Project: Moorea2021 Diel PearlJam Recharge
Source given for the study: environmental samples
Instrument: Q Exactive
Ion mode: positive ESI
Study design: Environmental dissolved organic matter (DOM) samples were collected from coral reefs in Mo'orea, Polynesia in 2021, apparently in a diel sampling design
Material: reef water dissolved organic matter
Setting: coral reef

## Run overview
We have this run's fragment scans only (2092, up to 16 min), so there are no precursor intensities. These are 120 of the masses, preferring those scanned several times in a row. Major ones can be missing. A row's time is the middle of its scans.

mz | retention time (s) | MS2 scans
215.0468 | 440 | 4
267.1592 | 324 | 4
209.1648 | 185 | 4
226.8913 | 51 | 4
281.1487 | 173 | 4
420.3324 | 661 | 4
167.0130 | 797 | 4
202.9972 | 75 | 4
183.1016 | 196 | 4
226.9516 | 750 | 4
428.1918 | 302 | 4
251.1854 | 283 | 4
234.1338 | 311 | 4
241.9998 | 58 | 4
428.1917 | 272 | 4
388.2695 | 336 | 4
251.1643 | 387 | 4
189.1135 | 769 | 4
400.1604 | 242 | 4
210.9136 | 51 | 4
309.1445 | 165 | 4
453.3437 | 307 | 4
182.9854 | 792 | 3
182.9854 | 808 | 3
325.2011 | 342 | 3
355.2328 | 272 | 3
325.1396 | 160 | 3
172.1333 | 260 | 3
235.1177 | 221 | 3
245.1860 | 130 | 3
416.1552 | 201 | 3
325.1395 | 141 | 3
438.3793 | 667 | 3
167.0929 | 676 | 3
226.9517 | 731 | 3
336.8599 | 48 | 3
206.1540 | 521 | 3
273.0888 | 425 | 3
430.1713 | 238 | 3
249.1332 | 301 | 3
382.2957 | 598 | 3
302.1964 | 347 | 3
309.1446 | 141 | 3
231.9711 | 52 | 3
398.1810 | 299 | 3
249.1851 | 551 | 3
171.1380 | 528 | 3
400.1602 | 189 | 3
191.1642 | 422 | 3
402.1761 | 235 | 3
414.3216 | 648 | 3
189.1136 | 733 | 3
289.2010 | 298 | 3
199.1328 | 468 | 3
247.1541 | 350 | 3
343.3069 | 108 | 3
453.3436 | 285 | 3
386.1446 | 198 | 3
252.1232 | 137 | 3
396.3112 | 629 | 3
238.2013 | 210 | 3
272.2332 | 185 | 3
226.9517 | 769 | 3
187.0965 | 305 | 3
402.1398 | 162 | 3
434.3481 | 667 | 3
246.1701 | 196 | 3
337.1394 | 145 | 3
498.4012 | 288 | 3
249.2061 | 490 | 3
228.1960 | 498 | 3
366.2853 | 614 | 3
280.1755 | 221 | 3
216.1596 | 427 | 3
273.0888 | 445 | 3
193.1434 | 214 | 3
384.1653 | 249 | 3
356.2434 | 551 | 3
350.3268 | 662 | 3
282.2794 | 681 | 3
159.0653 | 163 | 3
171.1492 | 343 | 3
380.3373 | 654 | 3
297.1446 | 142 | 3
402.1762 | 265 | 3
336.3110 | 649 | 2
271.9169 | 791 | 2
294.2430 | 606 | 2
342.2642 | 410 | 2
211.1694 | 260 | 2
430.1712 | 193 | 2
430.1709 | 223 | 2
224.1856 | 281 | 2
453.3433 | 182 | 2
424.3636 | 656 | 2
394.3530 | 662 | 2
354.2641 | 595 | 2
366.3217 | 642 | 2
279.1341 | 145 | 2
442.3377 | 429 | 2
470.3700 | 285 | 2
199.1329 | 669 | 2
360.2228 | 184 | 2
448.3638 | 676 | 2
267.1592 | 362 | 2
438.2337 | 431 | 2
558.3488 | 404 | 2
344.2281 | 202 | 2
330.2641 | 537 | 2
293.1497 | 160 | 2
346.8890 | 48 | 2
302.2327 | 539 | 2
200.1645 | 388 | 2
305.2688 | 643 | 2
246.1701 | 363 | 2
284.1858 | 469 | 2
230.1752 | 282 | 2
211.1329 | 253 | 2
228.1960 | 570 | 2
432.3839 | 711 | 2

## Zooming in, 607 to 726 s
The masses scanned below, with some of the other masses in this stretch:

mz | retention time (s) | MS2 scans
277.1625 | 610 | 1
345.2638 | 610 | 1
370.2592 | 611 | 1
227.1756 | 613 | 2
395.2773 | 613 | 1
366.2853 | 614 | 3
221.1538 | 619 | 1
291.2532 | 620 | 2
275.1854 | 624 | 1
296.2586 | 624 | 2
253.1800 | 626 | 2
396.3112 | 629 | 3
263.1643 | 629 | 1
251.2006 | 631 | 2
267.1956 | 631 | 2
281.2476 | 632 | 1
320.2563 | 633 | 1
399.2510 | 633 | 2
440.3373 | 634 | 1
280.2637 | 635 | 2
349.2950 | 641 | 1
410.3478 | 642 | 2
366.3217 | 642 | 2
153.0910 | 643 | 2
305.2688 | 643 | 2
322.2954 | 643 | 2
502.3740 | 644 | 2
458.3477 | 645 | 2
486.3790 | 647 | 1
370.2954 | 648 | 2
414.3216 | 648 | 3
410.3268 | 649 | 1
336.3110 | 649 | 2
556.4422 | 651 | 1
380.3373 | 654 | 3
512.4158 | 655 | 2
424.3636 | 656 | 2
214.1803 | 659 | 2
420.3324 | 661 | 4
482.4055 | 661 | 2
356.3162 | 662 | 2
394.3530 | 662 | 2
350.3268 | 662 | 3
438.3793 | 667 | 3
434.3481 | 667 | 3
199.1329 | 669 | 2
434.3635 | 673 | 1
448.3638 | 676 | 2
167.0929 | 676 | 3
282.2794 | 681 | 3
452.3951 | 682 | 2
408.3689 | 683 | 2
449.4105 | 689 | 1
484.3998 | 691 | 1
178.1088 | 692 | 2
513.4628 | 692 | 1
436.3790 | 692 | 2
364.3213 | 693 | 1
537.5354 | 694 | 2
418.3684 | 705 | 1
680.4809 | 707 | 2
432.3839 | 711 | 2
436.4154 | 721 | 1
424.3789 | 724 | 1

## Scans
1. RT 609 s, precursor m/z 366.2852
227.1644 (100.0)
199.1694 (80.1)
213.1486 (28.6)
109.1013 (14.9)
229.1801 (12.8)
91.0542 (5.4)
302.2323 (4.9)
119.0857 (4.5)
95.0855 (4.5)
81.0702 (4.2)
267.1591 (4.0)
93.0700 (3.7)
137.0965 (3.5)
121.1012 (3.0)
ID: Ion formula probably C18H40NO6+. Some main peaks are unassigned, so the spectrum may be mixed.

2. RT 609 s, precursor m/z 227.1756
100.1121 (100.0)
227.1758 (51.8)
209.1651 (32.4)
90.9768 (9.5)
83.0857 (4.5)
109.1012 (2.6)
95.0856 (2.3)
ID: The ion is C12H23N2O2+. Confidence 1.00.
Annotated peaks:
227.1758 precursor
209.1651 C12H21N2O+ (H2O lost)
100.1121 C6H14N+ (C6H9NO2 lost)
83.0857 C6H11+ (C6H12N2O2 lost)

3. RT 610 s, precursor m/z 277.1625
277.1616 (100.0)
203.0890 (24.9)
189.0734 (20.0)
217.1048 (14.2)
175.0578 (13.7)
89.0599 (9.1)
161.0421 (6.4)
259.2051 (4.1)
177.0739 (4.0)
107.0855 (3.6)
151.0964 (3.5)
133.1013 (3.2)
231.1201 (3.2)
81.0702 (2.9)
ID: Ion formula probably C17H25OS+. This scan alone may not settle the call. Confidence 0.88.
Annotated peaks:
277.1616 precursor
231.1201 C15H19S+ (C2H6O lost)
217.1048 C14H17S+ (C3H8O lost)
203.0890 C13H15S+ (C4H10O lost)
189.0734 C12H13S+ (C5H12O lost)
177.0739 C11H13S+ (C6H12O lost)
175.0578 C11H11S+ (C6H14O lost)
161.0421 C10H9S+ (C7H16O lost)
133.1013 C10H13+ (C7H12OS lost)
107.0855 C8H11+ (C9H14OS lost)
81.0702 C6H9+ (C11H16OS lost)

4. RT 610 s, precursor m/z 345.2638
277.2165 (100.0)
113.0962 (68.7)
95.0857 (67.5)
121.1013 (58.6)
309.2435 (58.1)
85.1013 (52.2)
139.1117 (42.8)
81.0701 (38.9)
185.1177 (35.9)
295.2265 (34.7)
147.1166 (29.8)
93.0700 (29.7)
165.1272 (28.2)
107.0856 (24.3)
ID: A weak lead: FA 18:1;O3 methyl ester, C19H36O5, [M+H]+. Confidence 0.54.
Annotated peaks:
309.2435 C19H33O3+ (2 H2O lost)
295.2265 C18H31O3+
277.2165 C18H29O2+
185.1177 C10H17O3+ (C9H20O2 lost)
165.1272 C11H17O+
147.1166 C11H15+
139.1117 C9H15O+
121.1013 C9H13+
113.0962 C7H13O+
107.0856 C8H11+
95.0857 C7H11+
93.0700 C7H9+
85.1013 C6H13+
81.0701 C6H9+

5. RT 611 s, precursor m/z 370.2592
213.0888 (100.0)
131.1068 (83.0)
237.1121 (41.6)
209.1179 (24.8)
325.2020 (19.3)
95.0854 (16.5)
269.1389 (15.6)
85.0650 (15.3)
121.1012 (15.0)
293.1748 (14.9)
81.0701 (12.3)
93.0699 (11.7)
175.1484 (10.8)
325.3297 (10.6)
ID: C20H36NO5+; most likely C20H32O5 as [M+NH4]+. No structure assigned. Confidence 0.77.
Annotated peaks:
325.2020 C18H29O5+ (C2H7N lost)
293.1748 C17H25O4+
269.1389 C14H21O5+ (C6H15N lost)
209.1179 C12H17O3+ (C8H19NO2 lost)
175.1484 C13H19+ (C7H17NO5 lost)
131.1068 C7H15O2+
121.1012 C9H13+
95.0854 C7H11+
93.0699 C7H9+
85.0650 C5H9O+
81.0701 C6H9+

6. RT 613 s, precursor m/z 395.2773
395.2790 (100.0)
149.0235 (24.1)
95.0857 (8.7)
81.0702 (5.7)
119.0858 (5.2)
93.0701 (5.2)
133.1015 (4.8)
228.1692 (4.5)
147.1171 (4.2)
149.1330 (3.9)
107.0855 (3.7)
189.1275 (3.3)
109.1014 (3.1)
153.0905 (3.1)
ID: Ion formula probably C21H40NaO5+. Another ion of the same compound would help confirm this. Confidence 0.67.
Annotated peaks:
395.2790 precursor
189.1275 C13H17O+
153.0905 C9H13O2+
149.1330 C11H17+
147.1171 C11H15+
133.1015 C10H13+
119.0858 C9H11+
109.1014 C8H13+
107.0855 C8H11+
95.0857 C7H11+
93.0701 C7H9+
81.0702 C6H9+

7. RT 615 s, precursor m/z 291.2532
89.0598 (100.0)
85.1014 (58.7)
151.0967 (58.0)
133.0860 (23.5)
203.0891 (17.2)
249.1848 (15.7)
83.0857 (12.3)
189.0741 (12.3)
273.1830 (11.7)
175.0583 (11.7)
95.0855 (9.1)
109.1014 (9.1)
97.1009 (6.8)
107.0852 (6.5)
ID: C16H35O4+; most likely C16H34O4 as [M+H]+. No structure assigned. Confidence 0.90. Class: Organooxygen compounds.
Annotated peaks:
151.0967 C6H15O4+ (C10H20 lost)
109.1014 C8H13+
107.0852 C8H11+
97.1009 C7H13+
95.0855 C7H11+
85.1014 C6H13+
83.0857 C6H11+

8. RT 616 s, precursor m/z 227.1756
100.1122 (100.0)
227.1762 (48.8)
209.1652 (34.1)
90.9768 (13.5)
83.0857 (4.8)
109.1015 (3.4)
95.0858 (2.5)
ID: The ion is C12H23N2O2+. Confidence 1.00.
Annotated peaks:
227.1762 precursor
209.1652 C12H21N2O+ (H2O lost)
100.1122 C6H14N+ (C6H9NO2 lost)
83.0857 C6H11+ (C6H12N2O2 lost)

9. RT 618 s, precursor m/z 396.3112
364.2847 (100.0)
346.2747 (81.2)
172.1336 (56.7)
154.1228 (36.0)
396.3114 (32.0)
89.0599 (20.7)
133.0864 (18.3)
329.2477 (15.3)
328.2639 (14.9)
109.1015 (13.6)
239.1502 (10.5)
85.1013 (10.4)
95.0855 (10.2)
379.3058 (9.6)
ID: The ion is C23H42NO4+. Confidence 0.99.
Annotated peaks:
396.3114 precursor
364.2847 C22H38NO3+ (CH4O lost)
346.2747 C22H36NO2+
329.2477 C22H33O2+
328.2639 C22H34NO+
172.1336 C9H18NO2+
154.1228 C9H16NO+
109.1015 C8H13+
95.0855 C7H11+
85.1013 C6H13+

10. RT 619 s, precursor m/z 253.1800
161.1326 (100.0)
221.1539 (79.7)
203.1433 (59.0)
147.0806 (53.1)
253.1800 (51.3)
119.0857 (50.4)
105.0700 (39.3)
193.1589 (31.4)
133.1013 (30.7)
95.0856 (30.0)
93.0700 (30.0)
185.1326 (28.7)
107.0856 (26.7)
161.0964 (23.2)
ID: The ion is C15H25O3+. Confidence 1.00.
Annotated peaks:
253.1800 precursor
221.1539 C14H21O2+ (CH4O lost)
203.1433 C14H19O+
193.1589 C13H21O+ (C2H4O2 lost)
185.1326 C14H17+
161.1326 C12H17+ (C3H8O3 lost)
133.1013 C10H13+ (C5H12O3 lost)
119.0857 C9H11+ (C6H14O3 lost)
107.0856 C8H11+ (C7H14O3 lost)
105.0700 C8H9+ (C7H16O3 lost)
95.0856 C7H11+ (C8H14O3 lost)
93.0700 C7H9+ (C8H16O3 lost)

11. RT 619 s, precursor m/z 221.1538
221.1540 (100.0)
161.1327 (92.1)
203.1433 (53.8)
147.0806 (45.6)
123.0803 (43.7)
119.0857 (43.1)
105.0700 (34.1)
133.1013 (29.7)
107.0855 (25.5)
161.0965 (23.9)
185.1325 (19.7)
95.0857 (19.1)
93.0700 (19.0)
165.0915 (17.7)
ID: The ion is C14H21O2+. Confidence 0.99.
Annotated peaks:
221.1540 precursor
203.1433 C14H19O+ (H2O lost)
185.1325 C14H17+ (2 H2O lost)
165.0915 C10H13O2+ (C4H8 lost)
161.1327 C12H17+ (C2H4O2 lost)
161.0965 C11H13O+ (C3H8O lost)
147.0806 C10H11O+ (C4H10O lost)
133.1013 C10H13+ (C4H8O2 lost)
123.0803 C8H11O+ (C6H10O lost)
119.0857 C9H11+ (C5H10O2 lost)
107.0855 C8H11+ (C6H10O2 lost)
105.0700 C8H9+ (C6H12O2 lost)
95.0857 C7H11+ (C7H10O2 lost)
93.0700 C7H9+ (C7H12O2 lost)

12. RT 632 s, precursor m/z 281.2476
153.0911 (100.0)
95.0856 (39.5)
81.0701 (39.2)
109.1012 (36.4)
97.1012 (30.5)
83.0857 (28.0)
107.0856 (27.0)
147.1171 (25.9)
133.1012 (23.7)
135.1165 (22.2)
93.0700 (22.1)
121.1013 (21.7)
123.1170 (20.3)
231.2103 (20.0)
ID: The ion is C18H33O2+. Confidence 1.00.
Annotated peaks:
231.2103 C17H27+
153.0911 C9H13O2+ (C9H20 lost)
147.1171 C11H15+
135.1165 C10H15+ (C8H18O2 lost)
133.1012 C10H13+
123.1170 C9H15+ (C9H18O2 lost)
121.1013 C9H13+ (C9H20O2 lost)
109.1012 C8H13+ (C10H20O2 lost)
107.0856 C8H11+ (C10H22O2 lost)
97.1012 C7H13+ (C11H20O2 lost)
95.0856 C7H11+ (C11H22O2 lost)
93.0700 C7H9+ (C11H24O2 lost)
83.0857 C6H11+ (C12H22O2 lost)
81.0701 C6H9+

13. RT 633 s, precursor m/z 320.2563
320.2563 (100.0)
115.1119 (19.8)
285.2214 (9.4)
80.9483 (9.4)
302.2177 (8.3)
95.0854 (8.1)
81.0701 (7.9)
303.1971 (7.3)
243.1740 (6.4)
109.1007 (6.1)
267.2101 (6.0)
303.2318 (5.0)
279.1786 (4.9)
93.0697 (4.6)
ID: The ion is C18H35NNaO2+. Another ion of the same compound would help confirm this. Confidence 0.98.
Annotated peaks:
320.2563 precursor
115.1119 C7H15O+
109.1007 C8H13+
95.0854 C7H11+
93.0697 C7H9+
81.0701 C6H9+

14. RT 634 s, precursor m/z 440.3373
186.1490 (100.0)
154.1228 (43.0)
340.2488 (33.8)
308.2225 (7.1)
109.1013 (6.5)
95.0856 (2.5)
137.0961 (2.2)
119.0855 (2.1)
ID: Ion formula probably C25H46NO5+. Confidence 0.80.
Annotated peaks:
340.2488 C19H34NO4+ (C6H12O lost)
308.2225 C18H30NO3+ (C7H16O2 lost)
186.1490 C10H20NO2+
154.1228 C9H16NO+
109.1013 C8H13+

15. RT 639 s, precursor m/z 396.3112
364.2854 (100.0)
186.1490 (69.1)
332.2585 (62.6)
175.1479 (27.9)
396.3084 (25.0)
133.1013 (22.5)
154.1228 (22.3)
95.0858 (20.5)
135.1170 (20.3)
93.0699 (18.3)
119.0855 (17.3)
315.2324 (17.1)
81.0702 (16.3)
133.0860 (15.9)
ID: The ion is C23H42NO4+. Confidence 0.99.
Annotated peaks:
396.3084 precursor
364.2854 C22H38NO3+ (CH4O lost)
332.2585 C21H34NO2+
315.2324 C21H31O2+
186.1490 C10H20NO2+
175.1479 C13H19+
154.1228 C9H16NO+
135.1170 C10H15+
133.1013 C10H13+
119.0855 C9H11+
95.0858 C7H11+
93.0699 C7H9+
81.0702 C6H9+

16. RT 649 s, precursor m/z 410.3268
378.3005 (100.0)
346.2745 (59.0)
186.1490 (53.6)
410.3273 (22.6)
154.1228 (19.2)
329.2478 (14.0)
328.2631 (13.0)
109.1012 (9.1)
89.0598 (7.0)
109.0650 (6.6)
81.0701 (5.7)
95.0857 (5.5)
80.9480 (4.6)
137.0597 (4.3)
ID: The ion is C24H44NO4+. Confidence 1.00.
Annotated peaks:
410.3273 precursor
378.3005 C23H40NO3+ (CH4O lost)
346.2745 C22H36NO2+
329.2478 C22H33O2+
328.2631 C22H34NO+
186.1490 C10H20NO2+
154.1228 C9H16NO+
137.0597 C8H9O2+
109.1012 C8H13+
109.0650 C7H9O+
95.0857 C7H11+
81.0701 C6H9+

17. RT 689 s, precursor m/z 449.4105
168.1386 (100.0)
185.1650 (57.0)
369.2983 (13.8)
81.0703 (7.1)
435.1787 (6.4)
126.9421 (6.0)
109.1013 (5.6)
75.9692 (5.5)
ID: Ion formula probably C28H53N2O2+. Confidence 0.55.
Annotated peaks:
185.1650 C10H21N2O+
168.1386 C10H18NO+
109.1013 C8H13+
81.0703 C6H9+

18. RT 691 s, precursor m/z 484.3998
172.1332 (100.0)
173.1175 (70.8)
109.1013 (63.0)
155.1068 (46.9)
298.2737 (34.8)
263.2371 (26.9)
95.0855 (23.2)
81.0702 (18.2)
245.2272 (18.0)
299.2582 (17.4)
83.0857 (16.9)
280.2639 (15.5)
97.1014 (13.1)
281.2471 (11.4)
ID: Ion formula probably C28H54NO5+. Confidence 0.90.
Annotated peaks:
299.2582 C18H35O3+ (C10H19NO2 lost)
298.2737 C18H36NO2+ (C10H18O3 lost)
281.2471 C18H33O2+
280.2639 C18H34NO+
263.2371 C18H31O+
245.2272 C18H29+
173.1175 C9H17O3+
172.1332 C9H18NO2+
155.1068 C9H15O2+
109.1013 C8H13+
97.1014 C7H13+
95.0855 C7H11+
83.0857 C6H11+
81.0702 C6H9+

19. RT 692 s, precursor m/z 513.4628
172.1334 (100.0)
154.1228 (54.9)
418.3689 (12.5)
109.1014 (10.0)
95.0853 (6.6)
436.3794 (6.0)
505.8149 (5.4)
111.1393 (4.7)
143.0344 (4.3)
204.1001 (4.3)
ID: C30H61N2O4+; most likely C30H57NO4 as [M+NH4]+. No structure assigned. Confidence 0.83.
Annotated peaks:
436.3794 C27H50NO3+
418.3689 C27H48NO2+
172.1334 C9H18NO2+
154.1228 C9H16NO+
143.0344 C6H7O4+
109.1014 C8H13+
95.0853 C7H11+

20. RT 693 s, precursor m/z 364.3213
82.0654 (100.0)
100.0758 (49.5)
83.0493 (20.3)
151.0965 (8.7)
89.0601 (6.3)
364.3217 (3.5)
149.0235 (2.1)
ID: The ion is C23H42NO2+. Confidence 0.99.
Annotated peaks:
364.3217 precursor
100.0758 C5H10NO+
83.0493 C5H7O+
82.0654 C5H8N+

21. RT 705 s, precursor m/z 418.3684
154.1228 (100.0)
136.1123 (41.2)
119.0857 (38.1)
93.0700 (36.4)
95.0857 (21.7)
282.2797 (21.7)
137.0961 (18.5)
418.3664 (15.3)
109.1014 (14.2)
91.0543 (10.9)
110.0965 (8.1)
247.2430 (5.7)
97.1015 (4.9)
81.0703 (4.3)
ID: Ion formula probably C27H48NO2+. Confidence 0.60.
Annotated peaks:
418.3664 precursor
282.2797 C18H36NO+ (C9H12O lost)
247.2430 C18H31+ (C9H17NO2 lost)
154.1228 C9H16NO+
137.0961 C9H13O+
136.1123 C9H14N+
119.0857 C9H11+
110.0965 C7H12N+
109.1014 C8H13+
97.1015 C7H13+
95.0857 C7H11+
93.0700 C7H9+
91.0543 C7H7+
81.0703 C6H9+

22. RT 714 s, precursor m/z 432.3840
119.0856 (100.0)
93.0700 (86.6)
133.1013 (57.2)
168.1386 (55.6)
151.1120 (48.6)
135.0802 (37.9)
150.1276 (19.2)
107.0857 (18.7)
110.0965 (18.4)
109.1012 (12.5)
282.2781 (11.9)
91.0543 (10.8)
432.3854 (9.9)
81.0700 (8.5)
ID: The ion is C28H50NO2+. Confidence 1.00.
Annotated peaks:
432.3854 precursor
168.1386 C10H18NO+
151.1120 C10H15O+
150.1276 C10H16N+
135.0802 C9H11O+
133.1013 C10H13+
119.0856 C9H11+
110.0965 C7H12N+
109.1012 C8H13+
107.0857 C8H11+
93.0700 C7H9+
91.0543 C7H7+
81.0700 C6H9+

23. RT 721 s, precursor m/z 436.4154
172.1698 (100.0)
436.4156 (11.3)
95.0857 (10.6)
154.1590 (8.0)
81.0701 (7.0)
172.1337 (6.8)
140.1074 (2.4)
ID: The ion is C28H54NO2+. Confidence 0.97.
Annotated peaks:
436.4156 precursor
172.1698 C10H22NO+
172.1337 C9H18NO2+
154.1590 C10H20N+
95.0857 C7H11+
81.0701 C6H9+

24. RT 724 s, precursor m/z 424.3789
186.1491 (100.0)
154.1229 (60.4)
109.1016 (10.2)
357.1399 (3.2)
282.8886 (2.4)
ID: C26H50NO3+; most likely C26H49NO3 as [M+H]+. No structure assigned. Confidence 0.99.
Annotated peaks:
186.1491 C10H20NO2+
154.1229 C9H16NO+
109.1016 C8H13+

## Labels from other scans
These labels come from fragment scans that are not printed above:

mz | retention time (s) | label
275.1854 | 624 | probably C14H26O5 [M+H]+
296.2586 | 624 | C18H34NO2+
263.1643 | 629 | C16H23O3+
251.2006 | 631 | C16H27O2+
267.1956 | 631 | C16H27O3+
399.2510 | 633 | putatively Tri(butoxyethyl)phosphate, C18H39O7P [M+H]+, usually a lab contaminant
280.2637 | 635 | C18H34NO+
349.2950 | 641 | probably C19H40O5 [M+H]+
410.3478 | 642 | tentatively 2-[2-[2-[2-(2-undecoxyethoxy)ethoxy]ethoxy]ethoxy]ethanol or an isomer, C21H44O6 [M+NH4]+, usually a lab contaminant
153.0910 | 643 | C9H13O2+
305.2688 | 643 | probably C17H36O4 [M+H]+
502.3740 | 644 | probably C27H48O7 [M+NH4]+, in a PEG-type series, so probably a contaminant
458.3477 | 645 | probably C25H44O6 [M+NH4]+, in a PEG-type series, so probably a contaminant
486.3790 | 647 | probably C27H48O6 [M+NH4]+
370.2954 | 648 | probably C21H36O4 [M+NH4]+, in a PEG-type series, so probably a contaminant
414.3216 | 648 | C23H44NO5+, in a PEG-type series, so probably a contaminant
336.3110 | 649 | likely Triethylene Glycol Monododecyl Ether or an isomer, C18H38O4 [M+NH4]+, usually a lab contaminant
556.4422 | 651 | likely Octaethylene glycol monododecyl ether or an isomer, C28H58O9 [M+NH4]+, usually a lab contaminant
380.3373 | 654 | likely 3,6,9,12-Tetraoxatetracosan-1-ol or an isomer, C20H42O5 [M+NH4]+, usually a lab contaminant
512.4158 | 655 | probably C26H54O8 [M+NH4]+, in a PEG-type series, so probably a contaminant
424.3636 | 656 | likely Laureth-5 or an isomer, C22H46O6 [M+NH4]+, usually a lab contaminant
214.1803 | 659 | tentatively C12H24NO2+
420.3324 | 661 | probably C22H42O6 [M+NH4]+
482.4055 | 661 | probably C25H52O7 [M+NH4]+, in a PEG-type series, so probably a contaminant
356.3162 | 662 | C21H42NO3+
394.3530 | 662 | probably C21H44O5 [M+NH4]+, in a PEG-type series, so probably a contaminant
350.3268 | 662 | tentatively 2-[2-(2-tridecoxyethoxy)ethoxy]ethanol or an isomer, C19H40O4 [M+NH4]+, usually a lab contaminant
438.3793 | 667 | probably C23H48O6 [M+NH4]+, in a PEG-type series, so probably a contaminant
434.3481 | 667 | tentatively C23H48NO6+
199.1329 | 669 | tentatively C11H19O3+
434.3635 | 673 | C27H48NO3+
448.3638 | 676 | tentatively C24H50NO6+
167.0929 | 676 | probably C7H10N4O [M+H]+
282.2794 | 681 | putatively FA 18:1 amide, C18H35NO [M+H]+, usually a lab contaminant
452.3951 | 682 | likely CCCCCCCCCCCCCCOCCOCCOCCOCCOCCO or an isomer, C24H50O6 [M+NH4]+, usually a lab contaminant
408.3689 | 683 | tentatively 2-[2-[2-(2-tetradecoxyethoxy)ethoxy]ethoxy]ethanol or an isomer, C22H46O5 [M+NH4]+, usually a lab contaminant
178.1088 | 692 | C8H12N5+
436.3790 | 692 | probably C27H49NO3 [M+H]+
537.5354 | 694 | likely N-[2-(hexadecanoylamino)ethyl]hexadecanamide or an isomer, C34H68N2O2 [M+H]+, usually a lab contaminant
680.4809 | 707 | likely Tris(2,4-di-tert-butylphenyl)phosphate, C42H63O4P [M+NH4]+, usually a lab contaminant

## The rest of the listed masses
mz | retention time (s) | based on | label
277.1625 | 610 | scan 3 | tentatively C17H25OS+
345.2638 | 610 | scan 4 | tentatively FA 18:1;O3 methyl ester, C19H36O5 [M+H]+
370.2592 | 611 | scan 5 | probably C20H32O5 [M+NH4]+
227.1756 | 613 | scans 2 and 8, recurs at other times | C12H23N2O2+ (perhaps background, or a peak's tail)
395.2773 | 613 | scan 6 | tentatively C21H40NaO5+
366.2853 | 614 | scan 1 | tentatively C18H40NO6+ (the spectrum may be mixed)
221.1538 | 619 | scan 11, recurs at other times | C14H21O2+ (perhaps background, or a peak's tail)
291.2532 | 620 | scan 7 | probably C16H34O4 [M+H]+
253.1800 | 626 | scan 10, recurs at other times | C15H25O3+ (perhaps background, or a peak's tail)
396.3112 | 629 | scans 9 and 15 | C23H42NO4+
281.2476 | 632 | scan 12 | C18H33O2+
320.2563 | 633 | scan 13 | probably C18H35NNaO2+
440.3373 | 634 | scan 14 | tentatively C25H46NO5+
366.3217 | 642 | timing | probably [M+NH4]+ of the molecule that gives 349.2950 (C19H40O5)
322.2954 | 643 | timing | probably [M+NH4]+ of the molecule that gives 305.2688 (C17H36O4)
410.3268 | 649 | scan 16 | C24H44NO4+
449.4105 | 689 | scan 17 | tentatively C28H53N2O2+
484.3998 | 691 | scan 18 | tentatively C28H54NO5+
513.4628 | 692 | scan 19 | probably C30H57NO4 [M+NH4]+
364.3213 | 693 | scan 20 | C23H42NO2+
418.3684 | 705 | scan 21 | tentatively C27H48NO2+
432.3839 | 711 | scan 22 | C28H50NO2+
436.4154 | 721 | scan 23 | C28H54NO2+
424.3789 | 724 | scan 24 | probably C26H49NO3 [M+H]+

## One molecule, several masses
- At 641 s, 2 masses probably come from one molecule, C19H40O5: 349.2950 [M+H]+ and 366.3217 [M+NH4]+.
- At 643 s, 2 masses probably come from one molecule, C17H36O4: 305.2688 [M+H]+ and 322.2954 [M+NH4]+.